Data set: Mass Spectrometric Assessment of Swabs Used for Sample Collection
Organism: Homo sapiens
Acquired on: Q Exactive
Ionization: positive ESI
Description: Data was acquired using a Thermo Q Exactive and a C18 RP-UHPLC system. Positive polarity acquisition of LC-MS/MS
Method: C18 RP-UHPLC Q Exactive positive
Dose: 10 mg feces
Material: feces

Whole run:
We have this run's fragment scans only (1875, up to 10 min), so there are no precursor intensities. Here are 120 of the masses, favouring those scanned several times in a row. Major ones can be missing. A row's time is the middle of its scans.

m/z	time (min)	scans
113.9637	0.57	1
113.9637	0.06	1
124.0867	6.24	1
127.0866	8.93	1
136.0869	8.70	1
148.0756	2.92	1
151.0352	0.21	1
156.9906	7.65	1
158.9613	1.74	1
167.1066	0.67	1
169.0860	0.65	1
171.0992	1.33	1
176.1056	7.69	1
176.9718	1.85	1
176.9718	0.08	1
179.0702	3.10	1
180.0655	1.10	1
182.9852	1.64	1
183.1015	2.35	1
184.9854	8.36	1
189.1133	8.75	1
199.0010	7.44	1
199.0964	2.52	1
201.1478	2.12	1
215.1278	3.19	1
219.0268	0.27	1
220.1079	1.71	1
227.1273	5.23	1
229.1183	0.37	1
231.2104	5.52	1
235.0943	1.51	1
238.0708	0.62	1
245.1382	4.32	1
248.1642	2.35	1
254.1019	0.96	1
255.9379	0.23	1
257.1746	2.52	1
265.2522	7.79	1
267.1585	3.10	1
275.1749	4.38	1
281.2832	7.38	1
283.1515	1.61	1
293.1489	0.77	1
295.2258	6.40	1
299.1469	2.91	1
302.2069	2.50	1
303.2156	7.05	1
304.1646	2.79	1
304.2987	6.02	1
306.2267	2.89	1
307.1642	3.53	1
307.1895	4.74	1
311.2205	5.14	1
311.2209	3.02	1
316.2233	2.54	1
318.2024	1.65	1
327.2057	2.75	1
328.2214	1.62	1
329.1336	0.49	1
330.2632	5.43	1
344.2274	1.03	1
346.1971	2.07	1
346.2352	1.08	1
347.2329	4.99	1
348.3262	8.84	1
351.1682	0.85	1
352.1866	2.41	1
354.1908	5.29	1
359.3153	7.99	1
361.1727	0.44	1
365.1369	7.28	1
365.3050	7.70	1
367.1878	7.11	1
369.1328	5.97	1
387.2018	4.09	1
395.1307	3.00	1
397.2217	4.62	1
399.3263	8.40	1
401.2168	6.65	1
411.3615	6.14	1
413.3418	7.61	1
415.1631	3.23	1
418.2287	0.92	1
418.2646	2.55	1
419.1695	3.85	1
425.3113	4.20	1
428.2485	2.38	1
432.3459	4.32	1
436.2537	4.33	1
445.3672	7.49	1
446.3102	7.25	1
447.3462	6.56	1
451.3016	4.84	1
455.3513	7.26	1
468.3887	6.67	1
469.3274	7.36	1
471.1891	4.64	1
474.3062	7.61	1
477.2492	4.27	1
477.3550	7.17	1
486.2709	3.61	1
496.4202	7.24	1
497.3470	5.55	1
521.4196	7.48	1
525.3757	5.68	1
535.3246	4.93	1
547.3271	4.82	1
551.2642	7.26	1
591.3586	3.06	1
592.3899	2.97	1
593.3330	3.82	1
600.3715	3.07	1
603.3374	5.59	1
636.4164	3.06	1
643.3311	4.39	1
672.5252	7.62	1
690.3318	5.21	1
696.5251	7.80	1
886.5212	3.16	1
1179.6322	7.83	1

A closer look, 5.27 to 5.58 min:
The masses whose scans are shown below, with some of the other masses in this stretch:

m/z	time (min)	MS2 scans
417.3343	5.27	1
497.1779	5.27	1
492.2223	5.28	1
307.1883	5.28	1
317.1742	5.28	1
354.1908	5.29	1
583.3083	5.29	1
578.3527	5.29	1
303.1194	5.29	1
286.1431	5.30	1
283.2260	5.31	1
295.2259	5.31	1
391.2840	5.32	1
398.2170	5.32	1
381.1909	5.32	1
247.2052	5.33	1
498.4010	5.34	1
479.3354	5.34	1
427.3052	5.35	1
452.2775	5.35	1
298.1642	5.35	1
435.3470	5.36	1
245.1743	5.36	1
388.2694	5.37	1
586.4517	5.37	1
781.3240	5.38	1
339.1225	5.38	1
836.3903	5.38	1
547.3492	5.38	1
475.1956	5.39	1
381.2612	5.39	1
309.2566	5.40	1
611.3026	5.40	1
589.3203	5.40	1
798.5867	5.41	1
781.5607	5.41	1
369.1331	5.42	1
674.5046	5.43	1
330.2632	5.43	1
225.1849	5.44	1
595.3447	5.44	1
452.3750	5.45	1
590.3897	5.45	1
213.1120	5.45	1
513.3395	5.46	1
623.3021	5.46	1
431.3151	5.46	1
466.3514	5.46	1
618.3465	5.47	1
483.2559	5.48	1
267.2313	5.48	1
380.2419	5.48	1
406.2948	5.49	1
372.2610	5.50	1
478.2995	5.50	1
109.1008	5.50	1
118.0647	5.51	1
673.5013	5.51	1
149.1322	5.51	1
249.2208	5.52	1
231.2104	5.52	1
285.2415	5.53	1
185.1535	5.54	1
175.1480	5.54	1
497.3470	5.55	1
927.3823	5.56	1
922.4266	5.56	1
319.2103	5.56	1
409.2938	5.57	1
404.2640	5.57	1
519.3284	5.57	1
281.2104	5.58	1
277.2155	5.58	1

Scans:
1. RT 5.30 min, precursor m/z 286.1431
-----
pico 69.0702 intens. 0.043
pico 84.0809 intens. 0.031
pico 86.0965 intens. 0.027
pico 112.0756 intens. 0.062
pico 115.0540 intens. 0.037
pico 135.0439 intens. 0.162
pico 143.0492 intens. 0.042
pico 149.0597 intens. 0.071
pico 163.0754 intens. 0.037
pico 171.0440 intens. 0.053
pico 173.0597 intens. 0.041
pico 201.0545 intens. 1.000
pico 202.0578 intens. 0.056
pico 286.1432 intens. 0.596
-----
Putatively Piperine (C17H19NO3, [M+H]+): O=C(C=CC=Cc1ccc2c(c1)OCO2)N1CCCCC1. (Alkaloids and derivatives).
Peak assignments:
- 286.1432: C17H20NO3+ (precursor)
- 201.0545: C12H9O3+ (piece *C(=O)C=CC=Cc1ccc2c(c1)OCO2)
- 173.0597: C11H9O2+ (piece *C=CC=Cc1ccc2c(c1)OCO2)
- 171.0440: C11H7O2+
- 143.0492: C10H7O+
- 135.0439: C8H7O2+
- 115.0540: C9H7+
- 112.0756: C6H10NO+ (piece *C(=O)N1CCCCC1)
- 86.0965: C5H12N+ (piece *N1CCCCC1)
- 84.0809: C5H10N+ tetrahydropyridinium (piperidine type)
- 69.0702: C5H9+

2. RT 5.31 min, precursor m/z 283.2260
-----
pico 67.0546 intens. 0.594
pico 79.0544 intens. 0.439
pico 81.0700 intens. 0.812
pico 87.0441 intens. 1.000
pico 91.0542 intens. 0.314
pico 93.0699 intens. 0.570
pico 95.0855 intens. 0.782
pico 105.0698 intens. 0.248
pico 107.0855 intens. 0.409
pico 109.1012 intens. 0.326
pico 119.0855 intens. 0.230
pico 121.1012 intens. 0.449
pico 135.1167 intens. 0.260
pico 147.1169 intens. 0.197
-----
Level 3: related to FA 18:2, with +O -CH2 (+1.9793 Da). Likely C17H30O3, observed as [M+H]+. The link is tentative.
Peak assignments:
- 147.1169: C11H15+
- 135.1167: C10H15+
- 121.1012: C9H13+
- 119.0855: C9H11+
- 109.1012: C8H13+
- 107.0855: C8H11+
- 105.0698: C8H9+
- 95.0855: C7H11+
- 93.0699: C7H9+
- 91.0542: C7H7+
- 87.0441: C4H7O2+
- 81.0700: C6H9+
- 79.0544: C6H7+
- 67.0546: C5H7+

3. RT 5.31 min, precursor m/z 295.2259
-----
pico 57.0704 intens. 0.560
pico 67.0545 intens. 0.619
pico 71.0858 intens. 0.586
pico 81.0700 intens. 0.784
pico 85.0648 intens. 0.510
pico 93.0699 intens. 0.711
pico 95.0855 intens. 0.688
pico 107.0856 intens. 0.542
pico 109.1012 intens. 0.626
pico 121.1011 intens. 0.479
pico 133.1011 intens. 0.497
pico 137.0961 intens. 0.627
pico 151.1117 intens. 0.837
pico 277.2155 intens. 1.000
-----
The ion is C18H31O3+.
Peak assignments:
- 277.2155: C18H29O2+
- 151.1117: C10H15O+
- 137.0961: C9H13O+
- 133.1011: C10H13+
- 121.1011: C9H13+
- 109.1012: C8H13+
- 107.0856: C8H11+
- 95.0855: C7H11+
- 93.0699: C7H9+
- 85.0648: C5H9O+
- 81.0700: C6H9+
- 71.0858: C5H11+
- 67.0545: C5H7+
- 57.0704: C4H9+

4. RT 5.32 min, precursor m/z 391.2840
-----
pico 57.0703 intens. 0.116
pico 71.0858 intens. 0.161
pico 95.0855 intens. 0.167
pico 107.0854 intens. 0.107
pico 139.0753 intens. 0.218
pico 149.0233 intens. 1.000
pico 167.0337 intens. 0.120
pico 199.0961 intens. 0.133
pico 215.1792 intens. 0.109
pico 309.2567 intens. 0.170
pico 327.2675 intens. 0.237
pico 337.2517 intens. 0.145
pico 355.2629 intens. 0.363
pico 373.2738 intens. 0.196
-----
The ion is C24H39O4+.
Peak assignments:
- 373.2738: C24H37O3+
- 355.2629: C24H35O2+
- 337.2517: C24H33O+
- 327.2675: C23H35O+
- 309.2567: C23H33+
- 215.1792: C16H23+
- 199.0961: C10H15O4+
- 167.0337: C8H7O4+
- 149.0233: C8H5O3+
- 139.0753: C8H11O2+
- 107.0854: C8H11+
- 95.0855: C7H11+
- 71.0858: C5H11+
- 57.0703: C4H9+

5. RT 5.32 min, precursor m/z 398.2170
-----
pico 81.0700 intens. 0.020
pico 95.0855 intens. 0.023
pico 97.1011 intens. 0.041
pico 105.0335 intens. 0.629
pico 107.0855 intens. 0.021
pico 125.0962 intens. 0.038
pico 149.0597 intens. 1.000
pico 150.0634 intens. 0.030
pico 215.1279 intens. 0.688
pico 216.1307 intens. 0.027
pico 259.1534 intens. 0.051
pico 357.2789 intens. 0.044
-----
Ion C20H32NO7+, likely [M+NH4]+ of C20H28O7; structure open. Likely class: Benzene and substituted derivatives.
Candidates for C20H28O7 [M+NH4]+, with the chance of each:
- O=C(O)CCCCCCCC(=O)OCCOCCOC(=O)c1ccccc1 (in silico) (0.14)
- none of these (0.86)
Peak assignments:
- 259.1534: C13H23O5+
- 215.1279: C11H19O4+
- 149.0597: C9H9O2+
- 105.0335: C7H5O+
- 97.1011: C7H13+

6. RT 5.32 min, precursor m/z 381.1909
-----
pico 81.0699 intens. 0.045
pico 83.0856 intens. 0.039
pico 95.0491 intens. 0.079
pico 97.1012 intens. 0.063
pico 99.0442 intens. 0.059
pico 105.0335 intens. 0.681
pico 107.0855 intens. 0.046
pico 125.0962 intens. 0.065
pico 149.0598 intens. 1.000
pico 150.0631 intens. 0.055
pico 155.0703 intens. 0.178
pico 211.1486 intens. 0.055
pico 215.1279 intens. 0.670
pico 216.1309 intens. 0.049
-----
Comes out with scan 5, and together they fit one molecule, C20H28O7, as [M+NH4]+ there and [M+H]+ here. That would make the ion C20H29O7+.
Candidates for C20H28O7 [M+H]+, with the chance of each:
- O=C(O)CCCCCCCC(=O)OCCOCCOC(=O)c1ccccc1 (in silico) (0.20)
- none of these (0.80)
Peak assignments:
- 215.1279: C11H19O4+
- 211.1486: C16H19+
- 155.0703: C8H11O3+
- 149.0598: C9H9O2+
- 125.0962: C8H13O+
- 107.0855: C8H11+
- 105.0335: C7H5O+
- 99.0442: C5H7O2+
- 97.1012: C7H13+
- 95.0491: C6H7O+
- 81.0699: C6H9+

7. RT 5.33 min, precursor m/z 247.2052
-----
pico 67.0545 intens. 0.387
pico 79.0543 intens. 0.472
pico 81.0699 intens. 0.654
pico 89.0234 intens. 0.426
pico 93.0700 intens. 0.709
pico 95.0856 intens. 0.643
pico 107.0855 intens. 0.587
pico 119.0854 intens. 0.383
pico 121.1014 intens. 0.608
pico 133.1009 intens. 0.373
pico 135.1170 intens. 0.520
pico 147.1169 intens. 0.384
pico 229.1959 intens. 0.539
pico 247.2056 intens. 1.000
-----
Comes out with scan 2, and together they fit one molecule, C17H30O3, as [M+H]+ there and [M+H-2H2O]+ here. So this ion is probably C17H27O+.
Peak assignments:
- 247.2056: C17H27O+ (precursor)
- 229.1959: C17H25+
- 147.1169: C11H15+
- 135.1170: C10H15+
- 133.1009: C10H13+
- 121.1014: C9H13+
- 119.0854: C9H11+
- 107.0855: C8H11+
- 95.0856: C7H11+
- 93.0700: C7H9+
- 81.0699: C6H9+
- 79.0543: C6H7+
- 67.0545: C5H7+

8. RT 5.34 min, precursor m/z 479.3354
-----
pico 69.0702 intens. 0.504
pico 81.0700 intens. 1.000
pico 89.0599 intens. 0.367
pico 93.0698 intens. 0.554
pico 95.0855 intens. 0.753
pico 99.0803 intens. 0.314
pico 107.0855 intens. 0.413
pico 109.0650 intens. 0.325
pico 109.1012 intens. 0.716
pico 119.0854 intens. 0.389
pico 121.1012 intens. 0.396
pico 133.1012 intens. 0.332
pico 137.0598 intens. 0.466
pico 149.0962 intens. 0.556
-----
Ion C28H47O6+, likely [M+H]+ of C28H46O6; structure open.
Peak assignments:
- 149.0962: C10H13O+
- 137.0598: C8H9O2+
- 133.1012: C10H13+
- 121.1012: C9H13+
- 119.0854: C9H11+
- 109.1012: C8H13+
- 109.0650: C7H9O+
- 107.0855: C8H11+
- 99.0803: C6H11O+
- 95.0855: C7H11+
- 93.0698: C7H9+
- 81.0700: C6H9+
- 69.0702: C5H9+

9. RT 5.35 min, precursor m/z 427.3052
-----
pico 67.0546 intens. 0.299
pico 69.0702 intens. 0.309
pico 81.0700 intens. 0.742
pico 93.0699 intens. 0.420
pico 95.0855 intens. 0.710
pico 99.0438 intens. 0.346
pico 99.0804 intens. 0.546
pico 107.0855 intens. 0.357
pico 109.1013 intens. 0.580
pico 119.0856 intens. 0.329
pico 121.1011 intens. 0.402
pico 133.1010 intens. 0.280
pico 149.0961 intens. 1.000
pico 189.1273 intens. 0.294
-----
Ion C24H43O6+, likely [M+H]+ of C24H42O6; structure open.
Peak assignments:
- 189.1273: C13H17O+
- 149.0961: C10H13O+
- 133.1010: C10H13+
- 121.1011: C9H13+
- 119.0856: C9H11+
- 109.1013: C8H13+
- 107.0855: C8H11+
- 99.0804: C6H11O+
- 99.0438: C5H7O2+
- 95.0855: C7H11+
- 93.0699: C7H9+
- 81.0700: C6H9+
- 69.0702: C5H9+
- 67.0546: C5H7+

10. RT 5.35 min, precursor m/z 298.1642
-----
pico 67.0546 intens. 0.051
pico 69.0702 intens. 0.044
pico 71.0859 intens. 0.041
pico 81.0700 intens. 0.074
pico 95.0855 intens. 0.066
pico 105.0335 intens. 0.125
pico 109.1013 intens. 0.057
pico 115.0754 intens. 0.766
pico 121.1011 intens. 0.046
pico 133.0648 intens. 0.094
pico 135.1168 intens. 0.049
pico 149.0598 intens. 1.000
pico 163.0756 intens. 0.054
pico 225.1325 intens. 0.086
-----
Ion C15H24NO5+, likely [M+NH4]+ of C15H20O5; structure open. Likely class: Benzene and substituted derivatives.
Peak assignments:
- 163.0756: C10H11O2+
- 149.0598: C9H9O2+
- 135.1168: C10H15+
- 133.0648: C9H9O+
- 121.1011: C9H13+
- 115.0754: C6H11O2+
- 109.1013: C8H13+
- 105.0335: C7H5O+
- 95.0855: C7H11+
- 81.0700: C6H9+
- 71.0859: C5H11+
- 69.0702: C5H9+
- 67.0546: C5H7+

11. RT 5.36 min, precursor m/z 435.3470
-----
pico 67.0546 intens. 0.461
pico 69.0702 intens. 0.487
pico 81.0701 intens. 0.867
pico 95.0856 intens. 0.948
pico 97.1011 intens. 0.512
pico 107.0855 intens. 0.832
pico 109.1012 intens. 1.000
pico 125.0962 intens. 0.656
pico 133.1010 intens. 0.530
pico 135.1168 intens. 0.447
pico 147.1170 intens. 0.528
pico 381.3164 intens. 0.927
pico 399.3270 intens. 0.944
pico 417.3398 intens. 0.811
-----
The ion is C27H47O4+. Likely class: Steroids and steroid derivatives.
Peak assignments:
- 399.3270: C27H43O2+
- 381.3164: C27H41O+
- 147.1170: C11H15+
- 135.1168: C10H15+
- 133.1010: C10H13+
- 125.0962: C8H13O+
- 109.1012: C8H13+
- 107.0855: C8H11+
- 97.1011: C7H13+
- 95.0856: C7H11+
- 81.0701: C6H9+
- 69.0702: C5H9+
- 67.0546: C5H7+

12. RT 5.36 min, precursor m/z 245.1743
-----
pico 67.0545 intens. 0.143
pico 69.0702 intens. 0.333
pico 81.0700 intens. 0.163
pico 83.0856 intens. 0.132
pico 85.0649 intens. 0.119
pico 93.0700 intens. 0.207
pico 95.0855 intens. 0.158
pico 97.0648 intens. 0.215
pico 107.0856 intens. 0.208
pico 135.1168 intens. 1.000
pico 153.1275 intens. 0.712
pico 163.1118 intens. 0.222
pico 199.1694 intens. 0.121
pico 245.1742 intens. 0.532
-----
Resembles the [M+H]+ spectrum of 10-Hydroxydecanoic acid (O=C(O)CCCCCCCCCO, m/z 189.1485); the precursor differs by +C3H4O. Ion C13H25O4+, neutral C13H24O4. The link is tentative.
Peak assignments:
- 245.1742: C13H25O4+ (precursor)
- 163.1118: C11H15O+
- 153.1275: C10H17O+
- 135.1168: C10H15+
- 107.0856: C8H11+
- 97.0648: C6H9O+
- 95.0855: C7H11+
- 93.0700: C7H9+
- 85.0649: C5H9O+
- 83.0856: C6H11+
- 81.0700: C6H9+
- 69.0702: C5H9+
- 67.0545: C5H7+

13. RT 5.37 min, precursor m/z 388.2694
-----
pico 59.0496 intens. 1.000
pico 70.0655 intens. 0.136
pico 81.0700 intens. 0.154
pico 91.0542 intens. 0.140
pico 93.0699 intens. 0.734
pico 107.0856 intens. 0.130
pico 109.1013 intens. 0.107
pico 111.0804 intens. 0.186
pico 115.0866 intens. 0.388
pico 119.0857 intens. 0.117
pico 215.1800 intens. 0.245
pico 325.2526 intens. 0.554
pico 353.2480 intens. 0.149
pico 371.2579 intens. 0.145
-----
Ion C20H38NO6+, likely [M+NH4]+ of C20H34O6; structure open. A better scan would help confirm this.
Peak assignments:
- 119.0857: C9H11+
- 111.0804: C7H11O+
- 109.1013: C8H13+
- 107.0856: C8H11+
- 93.0699: C7H9+
- 91.0542: C7H7+
- 81.0700: C6H9+
- 59.0496: C3H7O+

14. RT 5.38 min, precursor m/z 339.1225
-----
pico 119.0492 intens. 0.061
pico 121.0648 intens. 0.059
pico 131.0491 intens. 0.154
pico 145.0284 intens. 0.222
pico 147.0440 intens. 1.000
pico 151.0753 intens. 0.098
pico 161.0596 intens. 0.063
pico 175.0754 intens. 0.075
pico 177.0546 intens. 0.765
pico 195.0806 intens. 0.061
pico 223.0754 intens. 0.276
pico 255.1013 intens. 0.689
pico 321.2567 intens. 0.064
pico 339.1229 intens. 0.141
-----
Level 2: Demethoxycurcumin | C20H18O5 | [M+H]+ | c1c(C=CC(=O)CC(=O)C=Cc2ccc(O)cc2)ccc(O)c1OC. Compound class: Diarylheptanoids.
Peak assignments:
- 339.1229: C20H19O5+ (precursor)
- 255.1013: C16H15O3+
- 223.0754: C15H11O2+
- 195.0806: C14H11O+
- 177.0546: C10H9O3+ feruloyl acylium
- 175.0754: C11H11O2+
- 161.0596: C10H9O2+ (piece *CC(=O)C=Cc1ccc(O)cc1)
- 151.0753: C9H11O2+
- 147.0440: C9H7O2+ coumaroyl acylium
- 145.0284: C9H5O2+
- 131.0491: C9H7O+
- 121.0648: C8H9O+ (piece *C=Cc1ccc(O)cc1)
- 119.0492: C8H7O+ (piece *C=Cc1ccc(O)cc1)

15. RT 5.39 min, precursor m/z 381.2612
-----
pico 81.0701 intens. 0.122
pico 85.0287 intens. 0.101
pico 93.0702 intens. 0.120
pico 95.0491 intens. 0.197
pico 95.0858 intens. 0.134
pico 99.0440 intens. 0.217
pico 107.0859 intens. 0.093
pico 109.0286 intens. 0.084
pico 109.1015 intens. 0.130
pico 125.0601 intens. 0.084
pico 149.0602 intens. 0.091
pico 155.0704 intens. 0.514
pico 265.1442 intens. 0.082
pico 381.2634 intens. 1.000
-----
Low-mass fragments fit 155.0704 C8H11O3+, 125.0601 C7H9O2+, 109.1015 C8H13+, 109.0286 C6H5O2+, 107.0859 C8H11+, 95.0858 C7H11+, 93.0702 C7H9+, 85.0287 C4H5O2+, 81.0701 C6H9+. Formula candidates: C22H37O5+, score 0.48. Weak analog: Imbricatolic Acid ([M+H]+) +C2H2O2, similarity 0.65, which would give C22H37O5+.

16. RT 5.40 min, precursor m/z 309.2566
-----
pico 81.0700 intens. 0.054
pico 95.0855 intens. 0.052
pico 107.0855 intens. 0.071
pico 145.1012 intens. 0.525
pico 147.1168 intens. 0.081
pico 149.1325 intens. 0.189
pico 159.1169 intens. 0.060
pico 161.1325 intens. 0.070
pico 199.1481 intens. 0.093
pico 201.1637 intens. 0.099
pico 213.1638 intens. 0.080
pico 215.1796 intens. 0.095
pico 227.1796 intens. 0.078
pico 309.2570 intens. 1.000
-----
The ion is C23H33+. May be an in-source fragment.
Peak assignments:
- 309.2570: C23H33+ (precursor)
- 227.1796: C17H23+
- 215.1796: C16H23+
- 213.1638: C16H21+
- 201.1637: C15H21+
- 199.1481: C15H19+
- 161.1325: C12H17+
- 159.1169: C12H15+
- 149.1325: C11H17+
- 147.1168: C11H15+
- 145.1012: C11H13+
- 107.0855: C8H11+
- 95.0855: C7H11+
- 81.0700: C6H9+

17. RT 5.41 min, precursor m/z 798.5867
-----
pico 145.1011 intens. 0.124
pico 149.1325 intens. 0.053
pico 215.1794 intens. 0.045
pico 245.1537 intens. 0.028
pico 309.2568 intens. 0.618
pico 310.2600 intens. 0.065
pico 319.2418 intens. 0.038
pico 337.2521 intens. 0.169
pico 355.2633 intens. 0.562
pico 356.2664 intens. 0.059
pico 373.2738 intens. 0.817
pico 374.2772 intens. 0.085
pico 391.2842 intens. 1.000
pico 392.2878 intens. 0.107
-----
[2M+NH4]+ of C24H38O4; probably 12-Ketolithocholic acid, CC(CCC(=O)O)C1CCC2C3CCC4CC(O)CCC4(C)C3CC(=O)C12C or a near isomer. Likely class: Steroids and steroid derivatives. Another ion of the same compound would help confirm this.
Peak assignments:
- 391.2842: C24H39O4+
- 373.2738: C24H37O3+
- 355.2633: C24H35O2+
- 337.2521: C24H33O+
- 309.2568: C23H33+
- 215.1794: C16H23+
- 149.1325: C11H17+
- 145.1011: C11H13+

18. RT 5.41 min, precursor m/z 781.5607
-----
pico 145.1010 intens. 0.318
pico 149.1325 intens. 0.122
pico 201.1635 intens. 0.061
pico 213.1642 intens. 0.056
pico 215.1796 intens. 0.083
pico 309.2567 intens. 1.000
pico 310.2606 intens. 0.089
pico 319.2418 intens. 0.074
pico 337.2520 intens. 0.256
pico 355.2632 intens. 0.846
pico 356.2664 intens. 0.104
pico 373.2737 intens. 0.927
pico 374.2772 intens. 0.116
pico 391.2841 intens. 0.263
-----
Comes out with scan 17, and together they fit one molecule, C24H38O4, as [2M+NH4]+ there and [2M+H]+ here. The ion is then C48H77O8+.
Peak assignments:
- 391.2841: C24H39O4+
- 373.2737: C24H37O3+
- 355.2632: C24H35O2+
- 337.2520: C24H33O+
- 319.2418: C24H31+
- 309.2567: C23H33+
- 215.1796: C16H23+
- 213.1642: C16H21+
- 201.1635: C15H21+
- 149.1325: C11H17+
- 145.1010: C11H13+

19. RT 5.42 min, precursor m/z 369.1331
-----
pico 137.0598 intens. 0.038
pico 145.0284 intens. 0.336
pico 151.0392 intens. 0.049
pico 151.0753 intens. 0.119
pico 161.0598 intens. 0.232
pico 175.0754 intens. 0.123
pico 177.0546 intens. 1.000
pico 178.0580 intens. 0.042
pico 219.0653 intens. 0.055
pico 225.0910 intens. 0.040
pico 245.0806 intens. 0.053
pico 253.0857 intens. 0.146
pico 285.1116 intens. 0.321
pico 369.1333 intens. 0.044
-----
Neutral formula C21H20O6 ([M+H]+); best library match curcumin, SMILES COc1cc(C=CC(=O)CC(=O)C=Cc2ccc(O)c(OC)c2)ccc1O. The isomer COc1cc(C=CC(=O)C=C(O)C=Cc2ccc(O)c(OC)c2)ccc1O fits about as well. Belongs to Diarylheptanoids.
Peak assignments:
- 369.1333: C21H21O6+ (precursor)
- 285.1116: C17H17O4+
- 253.0857: C16H13O3+
- 245.0806: C14H13O4+
- 225.0910: C15H13O2+
- 219.0653: C12H11O4+
- 177.0546: C10H9O3+
- 175.0754: C11H11O2+
- 161.0598: C10H9O2+
- 151.0753: C9H11O2+
- 151.0392: C8H7O3+
- 145.0284: C9H5O2+
- 137.0598: C8H9O2+

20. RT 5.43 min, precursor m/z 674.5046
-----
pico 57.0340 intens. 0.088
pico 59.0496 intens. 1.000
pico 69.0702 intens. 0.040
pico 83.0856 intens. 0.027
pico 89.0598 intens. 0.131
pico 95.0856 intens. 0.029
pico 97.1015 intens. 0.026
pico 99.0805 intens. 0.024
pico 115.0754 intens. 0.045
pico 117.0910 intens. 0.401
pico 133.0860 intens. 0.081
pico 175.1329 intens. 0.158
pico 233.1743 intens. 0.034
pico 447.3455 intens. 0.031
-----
C33H68O12, seen as [M+NH4]+; assigned to PPG (11), CC(O)COC(C)COC(C)COC(C)COC(C)COC(C)COC(C)COC(C)COC(C)COC(C)COC(C)CO. Likely class: Organooxygen compounds.
Candidates for C33H68O12 [M+NH4]+, with the chance of each:
- PPG (11), CC(O)COC(C)COC(C)COC(C)COC(C)COC(C)COC(C)COC(C)COC(C)COC(C)COC(C)CO (0.92)
- none of these (0.08)
Peak assignments:
- 175.1329: C9H19O3+
- 133.0860: C6H13O3+
- 117.0910: C6H13O2+
- 115.0754: C6H11O2+
- 89.0598: C4H9O2+ (piece *COC(C)CO)
- 69.0702: C5H9+
- 59.0496: C3H7O+
- 57.0340: C3H5O+

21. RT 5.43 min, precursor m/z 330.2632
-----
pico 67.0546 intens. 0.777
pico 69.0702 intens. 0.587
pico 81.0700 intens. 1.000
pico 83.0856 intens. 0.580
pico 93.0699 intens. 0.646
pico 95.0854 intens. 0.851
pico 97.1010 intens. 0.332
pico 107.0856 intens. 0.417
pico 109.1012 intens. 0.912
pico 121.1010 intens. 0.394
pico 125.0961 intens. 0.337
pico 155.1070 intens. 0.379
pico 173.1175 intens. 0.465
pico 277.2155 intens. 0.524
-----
The ion is C18H36NO4+.
Peak assignments:
- 277.2155: C18H29O2+
- 173.1175: C9H17O3+
- 155.1070: C9H15O2+
- 125.0961: C8H13O+
- 121.1010: C9H13+
- 109.1012: C8H13+
- 107.0856: C8H11+
- 97.1010: C7H13+
- 95.0854: C7H11+
- 93.0699: C7H9+
- 83.0856: C6H11+
- 81.0700: C6H9+
- 69.0702: C5H9+
- 67.0546: C5H7+

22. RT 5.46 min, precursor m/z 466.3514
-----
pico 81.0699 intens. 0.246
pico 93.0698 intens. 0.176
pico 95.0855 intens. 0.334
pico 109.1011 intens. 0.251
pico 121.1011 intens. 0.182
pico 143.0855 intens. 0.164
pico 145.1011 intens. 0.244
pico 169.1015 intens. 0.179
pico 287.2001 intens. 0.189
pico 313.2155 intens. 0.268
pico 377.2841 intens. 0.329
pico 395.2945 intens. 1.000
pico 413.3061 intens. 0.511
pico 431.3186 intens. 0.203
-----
Ion C27H48NO5+, likely [M+NH4]+ of C27H44O5; structure open. Likely class: Steroids and steroid derivatives.
Candidates for C27H44O5 [M+NH4]+, with the chance of each:
- 3alpha,12alpha-Dihydroxy-7-oxo-5beta-cholestan-26-oic acid, CC(CCCC(C)C1CCC2C3C(=O)CC4CC(O)CCC4(C)C3CC(O)C12C)C(=O)O (0.08)
- CC(C)CC1(O)CC(C)C2C1C(=O)C1C3C(O)C(O)C4CC(O)CCC4(C)C3CCC12C (0.04)
- C=CCC1C(O)C2C(CC(O)C3(C)C(C(C)CCC(=O)O)CCC23)C2(C)CCC(O)CC12 (0.03)
- none of these (0.85)
Peak assignments:
- 413.3061: C27H41O3+
- 395.2945: C27H39O2+
- 377.2841: C27H37O+
- 169.1015: C13H13+
- 145.1011: C11H13+
- 143.0855: C11H11+
- 121.1011: C9H13+
- 109.1011: C8H13+
- 95.0855: C7H11+
- 93.0698: C7H9+
- 81.0699: C6H9+

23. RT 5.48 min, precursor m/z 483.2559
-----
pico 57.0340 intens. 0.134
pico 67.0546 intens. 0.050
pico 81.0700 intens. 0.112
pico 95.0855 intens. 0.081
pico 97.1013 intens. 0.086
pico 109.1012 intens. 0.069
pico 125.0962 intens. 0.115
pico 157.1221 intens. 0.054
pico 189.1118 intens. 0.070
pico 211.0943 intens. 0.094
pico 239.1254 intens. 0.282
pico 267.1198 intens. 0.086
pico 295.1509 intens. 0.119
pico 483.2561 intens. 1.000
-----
Best ion formula, uncertain: C23H40NaO9+.
Peak assignments:
- 483.2561: C23H40NaO9+ (precursor)
- 295.1509: C14H24NaO5+
- 267.1198: C12H20NaO5+
- 239.1254: C11H20NaO4+
- 211.0943: C9H16NaO4+
- 189.1118: C9H17O4+
- 157.1221: C9H17O2+
- 125.0962: C8H13O+
- 109.1012: C8H13+
- 97.1013: C7H13+
- 95.0855: C7H11+
- 81.0700: C6H9+
- 67.0546: C5H7+
- 57.0340: C3H5O+

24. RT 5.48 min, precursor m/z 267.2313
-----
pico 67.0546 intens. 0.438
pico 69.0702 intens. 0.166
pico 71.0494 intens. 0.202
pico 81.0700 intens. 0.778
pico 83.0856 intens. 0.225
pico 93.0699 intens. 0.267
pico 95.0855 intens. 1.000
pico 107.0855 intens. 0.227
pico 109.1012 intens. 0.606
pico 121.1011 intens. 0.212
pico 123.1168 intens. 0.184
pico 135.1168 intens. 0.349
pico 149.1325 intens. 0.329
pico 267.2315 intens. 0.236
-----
The ion is C17H31O2+.
Peak assignments:
- 267.2315: C17H31O2+ (precursor)
- 149.1325: C11H17+
- 135.1168: C10H15+
- 123.1168: C9H15+
- 121.1011: C9H13+
- 109.1012: C8H13+
- 107.0855: C8H11+
- 95.0855: C7H11+
- 93.0699: C7H9+
- 83.0856: C6H11+
- 81.0700: C6H9+
- 71.0494: C4H7O+
- 69.0702: C5H9+
- 67.0546: C5H7+

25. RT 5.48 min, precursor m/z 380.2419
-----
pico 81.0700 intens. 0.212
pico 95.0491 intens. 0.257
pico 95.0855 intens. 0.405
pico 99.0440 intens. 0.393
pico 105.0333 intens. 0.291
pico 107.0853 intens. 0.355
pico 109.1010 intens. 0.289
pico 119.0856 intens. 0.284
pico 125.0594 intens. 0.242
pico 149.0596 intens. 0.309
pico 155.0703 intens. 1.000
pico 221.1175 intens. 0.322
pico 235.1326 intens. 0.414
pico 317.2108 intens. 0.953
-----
Best ion formula, uncertain: C21H34NO5+.
Peak assignments:
- 317.2108: C20H29O3+
- 235.1326: C14H19O3+
- 221.1175: C13H17O3+
- 155.0703: C8H11O3+
- 149.0596: C9H9O2+
- 125.0594: C7H9O2+
- 119.0856: C9H11+
- 109.1010: C8H13+
- 107.0853: C8H11+
- 105.0333: C7H5O+
- 99.0440: C5H7O2+
- 95.0855: C7H11+
- 95.0491: C6H7O+
- 81.0700: C6H9+

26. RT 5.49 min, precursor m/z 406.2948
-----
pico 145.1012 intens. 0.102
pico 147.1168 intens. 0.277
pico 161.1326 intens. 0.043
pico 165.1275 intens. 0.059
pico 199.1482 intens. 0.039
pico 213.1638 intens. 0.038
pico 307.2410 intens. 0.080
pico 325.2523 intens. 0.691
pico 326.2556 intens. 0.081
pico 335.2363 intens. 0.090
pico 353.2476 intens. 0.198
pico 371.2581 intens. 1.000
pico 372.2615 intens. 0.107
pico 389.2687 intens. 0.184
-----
The ion is C24H40NO4+. Likely class: Steroids and steroid derivatives.
Peak assignments:
- 389.2687: C24H37O4+
- 371.2581: C24H35O3+
- 353.2476: C24H33O2+
- 335.2363: C24H31O+
- 325.2523: C23H33O+
- 307.2410: C23H31+
- 165.1275: C11H17O+
- 161.1326: C12H17+
- 147.1168: C11H15+
- 145.1012: C11H13+

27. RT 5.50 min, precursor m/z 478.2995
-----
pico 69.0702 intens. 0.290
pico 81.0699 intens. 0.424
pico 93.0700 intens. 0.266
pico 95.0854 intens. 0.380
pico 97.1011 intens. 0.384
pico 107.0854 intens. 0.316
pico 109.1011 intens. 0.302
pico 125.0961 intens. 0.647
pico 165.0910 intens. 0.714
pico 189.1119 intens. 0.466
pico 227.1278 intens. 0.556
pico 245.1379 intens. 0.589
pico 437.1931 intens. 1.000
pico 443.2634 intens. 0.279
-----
Ion C23H44NO9+, likely [M+NH4]+ of C23H40O9; structure open.
Peak assignments:
- 443.2634: C23H39O8+
- 245.1379: C12H21O5+
- 227.1278: C12H19O4+
- 189.1119: C9H17O4+
- 165.0910: C10H13O2+
- 125.0961: C8H13O+
- 109.1011: C8H13+
- 107.0854: C8H11+
- 97.1011: C7H13+
- 95.0854: C7H11+
- 93.0700: C7H9+
- 81.0699: C6H9+
- 69.0702: C5H9+

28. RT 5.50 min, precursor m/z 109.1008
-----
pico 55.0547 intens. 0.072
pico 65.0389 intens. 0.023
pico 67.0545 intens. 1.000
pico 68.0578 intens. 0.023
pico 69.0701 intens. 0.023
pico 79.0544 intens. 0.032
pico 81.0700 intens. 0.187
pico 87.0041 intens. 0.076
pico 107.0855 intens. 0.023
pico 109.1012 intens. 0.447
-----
The ion is C8H13+.
Peak assignments:
- 109.1012: C8H13+ (precursor)
- 81.0700: C6H9+
- 67.0545: C5H7+
- 55.0547: C4H7+

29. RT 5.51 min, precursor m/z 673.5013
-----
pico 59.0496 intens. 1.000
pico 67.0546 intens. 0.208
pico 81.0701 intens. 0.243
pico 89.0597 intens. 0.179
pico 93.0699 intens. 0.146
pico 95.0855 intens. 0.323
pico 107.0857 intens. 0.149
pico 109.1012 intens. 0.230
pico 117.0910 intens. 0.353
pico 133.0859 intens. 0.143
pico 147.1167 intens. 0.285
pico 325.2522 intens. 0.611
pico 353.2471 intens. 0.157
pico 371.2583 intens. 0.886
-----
Low-mass fragments fit 147.1167 C11H15+, 109.1012 C8H13+, 107.0857 C8H11+, 95.0855 C7H11+, 93.0699 C7H9+, 89.0597 C4H9O2+, 81.0701 C6H9+, 67.0546 C5H7+, 59.0496 C3H7O+.

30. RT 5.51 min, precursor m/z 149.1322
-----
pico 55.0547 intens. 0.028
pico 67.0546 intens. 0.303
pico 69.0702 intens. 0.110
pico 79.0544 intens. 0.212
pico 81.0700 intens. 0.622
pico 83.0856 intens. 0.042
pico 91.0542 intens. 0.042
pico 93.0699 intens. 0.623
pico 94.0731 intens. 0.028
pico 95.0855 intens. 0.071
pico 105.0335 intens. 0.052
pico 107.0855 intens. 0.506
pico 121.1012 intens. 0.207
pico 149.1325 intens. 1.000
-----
The ion is C11H17+.
Peak assignments:
- 149.1325: C11H17+ (precursor)
- 121.1012: C9H13+
- 107.0855: C8H11+
- 95.0855: C7H11+
- 93.0699: C7H9+
- 91.0542: C7H7+
- 83.0856: C6H11+
- 81.0700: C6H9+
- 79.0544: C6H7+
- 69.0702: C5H9+
- 67.0546: C5H7+
- 55.0547: C4H7+

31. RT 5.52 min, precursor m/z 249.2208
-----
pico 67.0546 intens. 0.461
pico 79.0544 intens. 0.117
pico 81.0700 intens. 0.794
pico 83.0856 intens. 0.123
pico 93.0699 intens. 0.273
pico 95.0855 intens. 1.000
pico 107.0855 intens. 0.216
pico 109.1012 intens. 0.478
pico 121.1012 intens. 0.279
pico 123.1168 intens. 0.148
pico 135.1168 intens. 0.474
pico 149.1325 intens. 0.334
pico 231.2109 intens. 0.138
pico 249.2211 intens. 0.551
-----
The ion is C17H29O+.
Peak assignments:
- 249.2211: C17H29O+ (precursor)
- 231.2109: C17H27+
- 149.1325: C11H17+
- 135.1168: C10H15+
- 123.1168: C9H15+
- 121.1012: C9H13+
- 109.1012: C8H13+
- 107.0855: C8H11+
- 95.0855: C7H11+
- 93.0699: C7H9+
- 83.0856: C6H11+
- 81.0700: C6H9+
- 79.0544: C6H7+
- 67.0546: C5H7+

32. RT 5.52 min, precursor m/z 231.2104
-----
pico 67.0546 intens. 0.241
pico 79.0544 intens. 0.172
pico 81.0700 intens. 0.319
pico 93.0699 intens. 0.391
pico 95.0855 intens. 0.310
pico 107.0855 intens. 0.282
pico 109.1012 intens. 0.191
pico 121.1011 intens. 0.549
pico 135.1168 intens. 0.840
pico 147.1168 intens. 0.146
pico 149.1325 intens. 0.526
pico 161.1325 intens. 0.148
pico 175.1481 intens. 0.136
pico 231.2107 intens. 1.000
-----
The ion is C17H27+.
Candidates for C17H28O [M+H-H2O]+, with the chance of each:
- OC1(C2CCC3CCCCC3C2)C2CCCCC21 (0.05)
- 8-(cyclohepten-1-yl)spiro[4.5]decan-8-ol, OC1(C2=CCCCCC2)CCC2(CCCC2)CC1 (0.05)
- di(cycloocten-1-yl)methanol, OC(C1=CCCCCCC1)C1=CCCCCCC1 (0.04)
- none of these (0.86)
Peak assignments:
- 231.2107: C17H27+ (precursor)
- 175.1481: C13H19+
- 161.1325: C12H17+
- 149.1325: C11H17+
- 147.1168: C11H15+
- 135.1168: C10H15+
- 121.1011: C9H13+
- 109.1012: C8H13+
- 107.0855: C8H11+
- 95.0855: C7H11+
- 93.0699: C7H9+
- 81.0700: C6H9+
- 79.0544: C6H7+
- 67.0546: C5H7+

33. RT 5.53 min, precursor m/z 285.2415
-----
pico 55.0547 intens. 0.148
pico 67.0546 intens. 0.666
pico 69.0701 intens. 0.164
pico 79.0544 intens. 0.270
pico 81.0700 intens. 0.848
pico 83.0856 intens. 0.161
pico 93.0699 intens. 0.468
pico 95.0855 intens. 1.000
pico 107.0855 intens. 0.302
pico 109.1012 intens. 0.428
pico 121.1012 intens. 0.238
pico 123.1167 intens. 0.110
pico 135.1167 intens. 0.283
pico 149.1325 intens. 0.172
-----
The ion is C17H33O3+.
Peak assignments:
- 149.1325: C11H17+
- 135.1167: C10H15+
- 123.1167: C9H15+
- 121.1012: C9H13+
- 109.1012: C8H13+
- 107.0855: C8H11+
- 95.0855: C7H11+
- 93.0699: C7H9+
- 83.0856: C6H11+
- 81.0700: C6H9+
- 79.0544: C6H7+
- 69.0701: C5H9+
- 67.0546: C5H7+
- 55.0547: C4H7+

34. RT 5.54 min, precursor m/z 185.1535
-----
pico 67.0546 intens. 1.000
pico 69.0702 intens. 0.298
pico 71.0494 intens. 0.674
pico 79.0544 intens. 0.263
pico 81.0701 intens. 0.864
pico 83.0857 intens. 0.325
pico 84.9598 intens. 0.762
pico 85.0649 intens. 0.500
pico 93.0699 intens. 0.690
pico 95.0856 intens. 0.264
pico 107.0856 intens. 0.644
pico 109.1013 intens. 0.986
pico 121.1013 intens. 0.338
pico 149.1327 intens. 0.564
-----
The ion is C11H21O2+.
Candidates, with the chance of each:
- undecane-2,10-dione, CC(=O)CCCCCCCC(C)=O as [M+H]+ (0.11)
- 4,6-dihydroxy-9-methyldecan-2-one, CC(=O)CC(O)CC(O)CCC(C)C as [M+H-H2O]+ (0.04)
- none of these (0.85)
Peak assignments:
- 149.1327: C11H17+
- 121.1013: C9H13+
- 109.1013: C8H13+
- 107.0856: C8H11+
- 95.0856: C7H11+
- 93.0699: C7H9+
- 85.0649: C5H9O+
- 83.0857: C6H11+
- 81.0701: C6H9+
- 79.0544: C6H7+
- 71.0494: C4H7O+
- 69.0702: C5H9+
- 67.0546: C5H7+

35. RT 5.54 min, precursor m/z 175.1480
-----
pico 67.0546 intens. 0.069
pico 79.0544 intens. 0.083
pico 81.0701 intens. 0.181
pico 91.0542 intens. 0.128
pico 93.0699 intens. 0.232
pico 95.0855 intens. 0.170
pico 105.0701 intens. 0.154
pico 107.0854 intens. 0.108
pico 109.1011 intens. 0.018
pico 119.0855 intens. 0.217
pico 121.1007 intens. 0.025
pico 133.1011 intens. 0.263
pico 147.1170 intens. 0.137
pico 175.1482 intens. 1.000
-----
The ion is C13H19+.
Peak assignments:
- 175.1482: C13H19+ (precursor)
- 147.1170: C11H15+
- 133.1011: C10H13+
- 121.1007: C9H13+
- 119.0855: C9H11+
- 109.1011: C8H13+
- 107.0854: C8H11+
- 105.0701: C8H9+
- 95.0855: C7H11+
- 93.0699: C7H9+
- 91.0542: C7H7+
- 81.0701: C6H9+
- 79.0544: C6H7+
- 67.0546: C5H7+

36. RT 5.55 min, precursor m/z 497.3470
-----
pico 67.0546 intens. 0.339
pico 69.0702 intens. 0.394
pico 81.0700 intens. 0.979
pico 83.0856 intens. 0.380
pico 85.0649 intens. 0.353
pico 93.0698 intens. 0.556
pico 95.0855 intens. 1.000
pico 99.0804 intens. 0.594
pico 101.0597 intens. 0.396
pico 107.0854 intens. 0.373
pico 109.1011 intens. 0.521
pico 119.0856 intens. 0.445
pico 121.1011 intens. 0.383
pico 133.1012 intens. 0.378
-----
C28H49O7+ fits the precursor's mass; [M+H]+ of C28H48O7. Structure not assigned.
Peak assignments:
- 133.1012: C10H13+
- 121.1011: C9H13+
- 119.0856: C9H11+
- 109.1011: C8H13+
- 107.0854: C8H11+
- 101.0597: C5H9O2+
- 99.0804: C6H11O+
- 95.0855: C7H11+
- 93.0698: C7H9+
- 85.0649: C5H9O+
- 83.0856: C6H11+
- 81.0700: C6H9+
- 69.0702: C5H9+
- 67.0546: C5H7+

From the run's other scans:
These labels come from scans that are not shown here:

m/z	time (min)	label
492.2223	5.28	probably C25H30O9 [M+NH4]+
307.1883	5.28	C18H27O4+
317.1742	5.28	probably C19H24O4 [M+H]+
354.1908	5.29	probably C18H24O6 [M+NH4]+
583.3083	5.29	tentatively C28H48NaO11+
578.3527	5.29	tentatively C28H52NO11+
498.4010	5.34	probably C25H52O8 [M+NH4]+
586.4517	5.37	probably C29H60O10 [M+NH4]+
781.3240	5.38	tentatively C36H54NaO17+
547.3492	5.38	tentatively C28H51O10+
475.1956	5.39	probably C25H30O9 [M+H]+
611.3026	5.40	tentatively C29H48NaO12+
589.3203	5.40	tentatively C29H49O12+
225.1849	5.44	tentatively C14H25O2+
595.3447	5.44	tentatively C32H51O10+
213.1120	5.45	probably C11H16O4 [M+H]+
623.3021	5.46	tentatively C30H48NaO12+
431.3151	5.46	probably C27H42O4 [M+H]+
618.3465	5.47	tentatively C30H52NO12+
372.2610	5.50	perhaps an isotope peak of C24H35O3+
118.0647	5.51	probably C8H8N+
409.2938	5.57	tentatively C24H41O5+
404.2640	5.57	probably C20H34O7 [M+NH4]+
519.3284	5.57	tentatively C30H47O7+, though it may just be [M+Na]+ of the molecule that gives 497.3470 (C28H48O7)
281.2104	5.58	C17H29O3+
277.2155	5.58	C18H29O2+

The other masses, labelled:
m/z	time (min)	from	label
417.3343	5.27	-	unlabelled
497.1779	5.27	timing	probably [M+Na]+ of the molecule that gives 492.2223 (C25H30O9)
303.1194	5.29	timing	probably [M+Na]+ of the molecule that gives 298.1642 (C15H20O5)
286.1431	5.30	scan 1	putatively Piperine, C17H19NO3 [M+H]+
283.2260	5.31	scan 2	probably C17H30O3 [M+H]+
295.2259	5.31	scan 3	C18H31O3+
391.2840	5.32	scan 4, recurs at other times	C24H39O4+ (perhaps background, or a peak's tail)
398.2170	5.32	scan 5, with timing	probably [M+NH4]+ of the molecule that gives 381.1909 (C20H28O7)
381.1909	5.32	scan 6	probably C20H28O7 [M+H]+
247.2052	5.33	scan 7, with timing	probably [M+H-2H2O]+ of the molecule that gives 283.2260 (C17H30O3)
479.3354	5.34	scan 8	probably C28H46O6 [M+H]+
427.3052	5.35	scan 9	probably C24H42O6 [M+H]+
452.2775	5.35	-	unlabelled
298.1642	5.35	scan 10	probably C15H20O5 [M+NH4]+
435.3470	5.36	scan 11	C27H47O4+
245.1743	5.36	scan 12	probably C13H24O4 [M+H]+
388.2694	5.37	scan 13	probably C20H34O6 [M+NH4]+
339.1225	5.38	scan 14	putatively Demethoxycurcumin, C20H18O5 [M+H]+
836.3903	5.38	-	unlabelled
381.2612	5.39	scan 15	unlabelled
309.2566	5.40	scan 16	probably C23H33+
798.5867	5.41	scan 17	likely 12-Ketolithocholic acid or an isomer, C24H38O4 [2M+NH4]+
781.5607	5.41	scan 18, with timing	probably [2M+H]+ of the molecule that gives 798.5867 (likely 12-Ketolithocholic acid or an isomer)
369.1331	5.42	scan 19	putatively curcumin or an isomer, C21H20O6 [M+H]+
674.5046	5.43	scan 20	PPG (11), C33H68O12 [M+NH4]+, usually a lab contaminant
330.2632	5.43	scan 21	C18H36NO4+
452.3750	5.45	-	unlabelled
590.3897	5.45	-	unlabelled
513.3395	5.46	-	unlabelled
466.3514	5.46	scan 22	probably C27H44O5 [M+NH4]+
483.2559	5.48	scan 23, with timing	probably [M+Na]+ of the molecule that gives 478.2995 (C23H40O9)
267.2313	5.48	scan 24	C17H31O2+
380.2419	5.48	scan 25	tentatively C21H34NO5+
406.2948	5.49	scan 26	C24H40NO4+
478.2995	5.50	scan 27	probably C23H40O9 [M+NH4]+
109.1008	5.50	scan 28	C8H13+
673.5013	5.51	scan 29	unlabelled
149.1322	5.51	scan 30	C11H17+
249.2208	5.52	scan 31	C17H29O+
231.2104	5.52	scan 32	C17H27+
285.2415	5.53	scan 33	C17H33O3+
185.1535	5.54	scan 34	C11H21O2+
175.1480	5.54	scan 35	C13H19+
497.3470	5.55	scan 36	probably C28H48O7 [M+H]+
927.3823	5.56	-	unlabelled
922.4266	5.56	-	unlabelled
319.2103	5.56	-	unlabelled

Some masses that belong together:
- At 5.28 min, 2 masses probably come from one molecule, C25H30O9: 492.2223 [M+NH4]+ and 497.1779 [M+Na]+.
- At 5.31 min, 2 masses probably come from one molecule, C17H30O3: 283.2260 [M+H]+ and 247.2052 [M+H-2H2O]+.
- At 5.32 min, 2 masses probably come from one molecule, C20H28O7: 381.1909 [M+H]+ and 398.2170 [M+NH4]+.
- At 5.35 min, 2 masses probably come from one molecule, C15H20O5: 298.1642 [M+NH4]+ and 303.1194 [M+Na]+.
- At 5.41 min, 2 masses probably come from one molecule, likely 12-Ketolithocholic acid or an isomer (C24H38O4): 798.5867 [2M+NH4]+ and 781.5607 [2M+H]+.
- At 5.50 min, 2 masses probably come from one molecule, C23H40O9: 478.2995 [M+NH4]+ and 483.2559 [M+Na]+.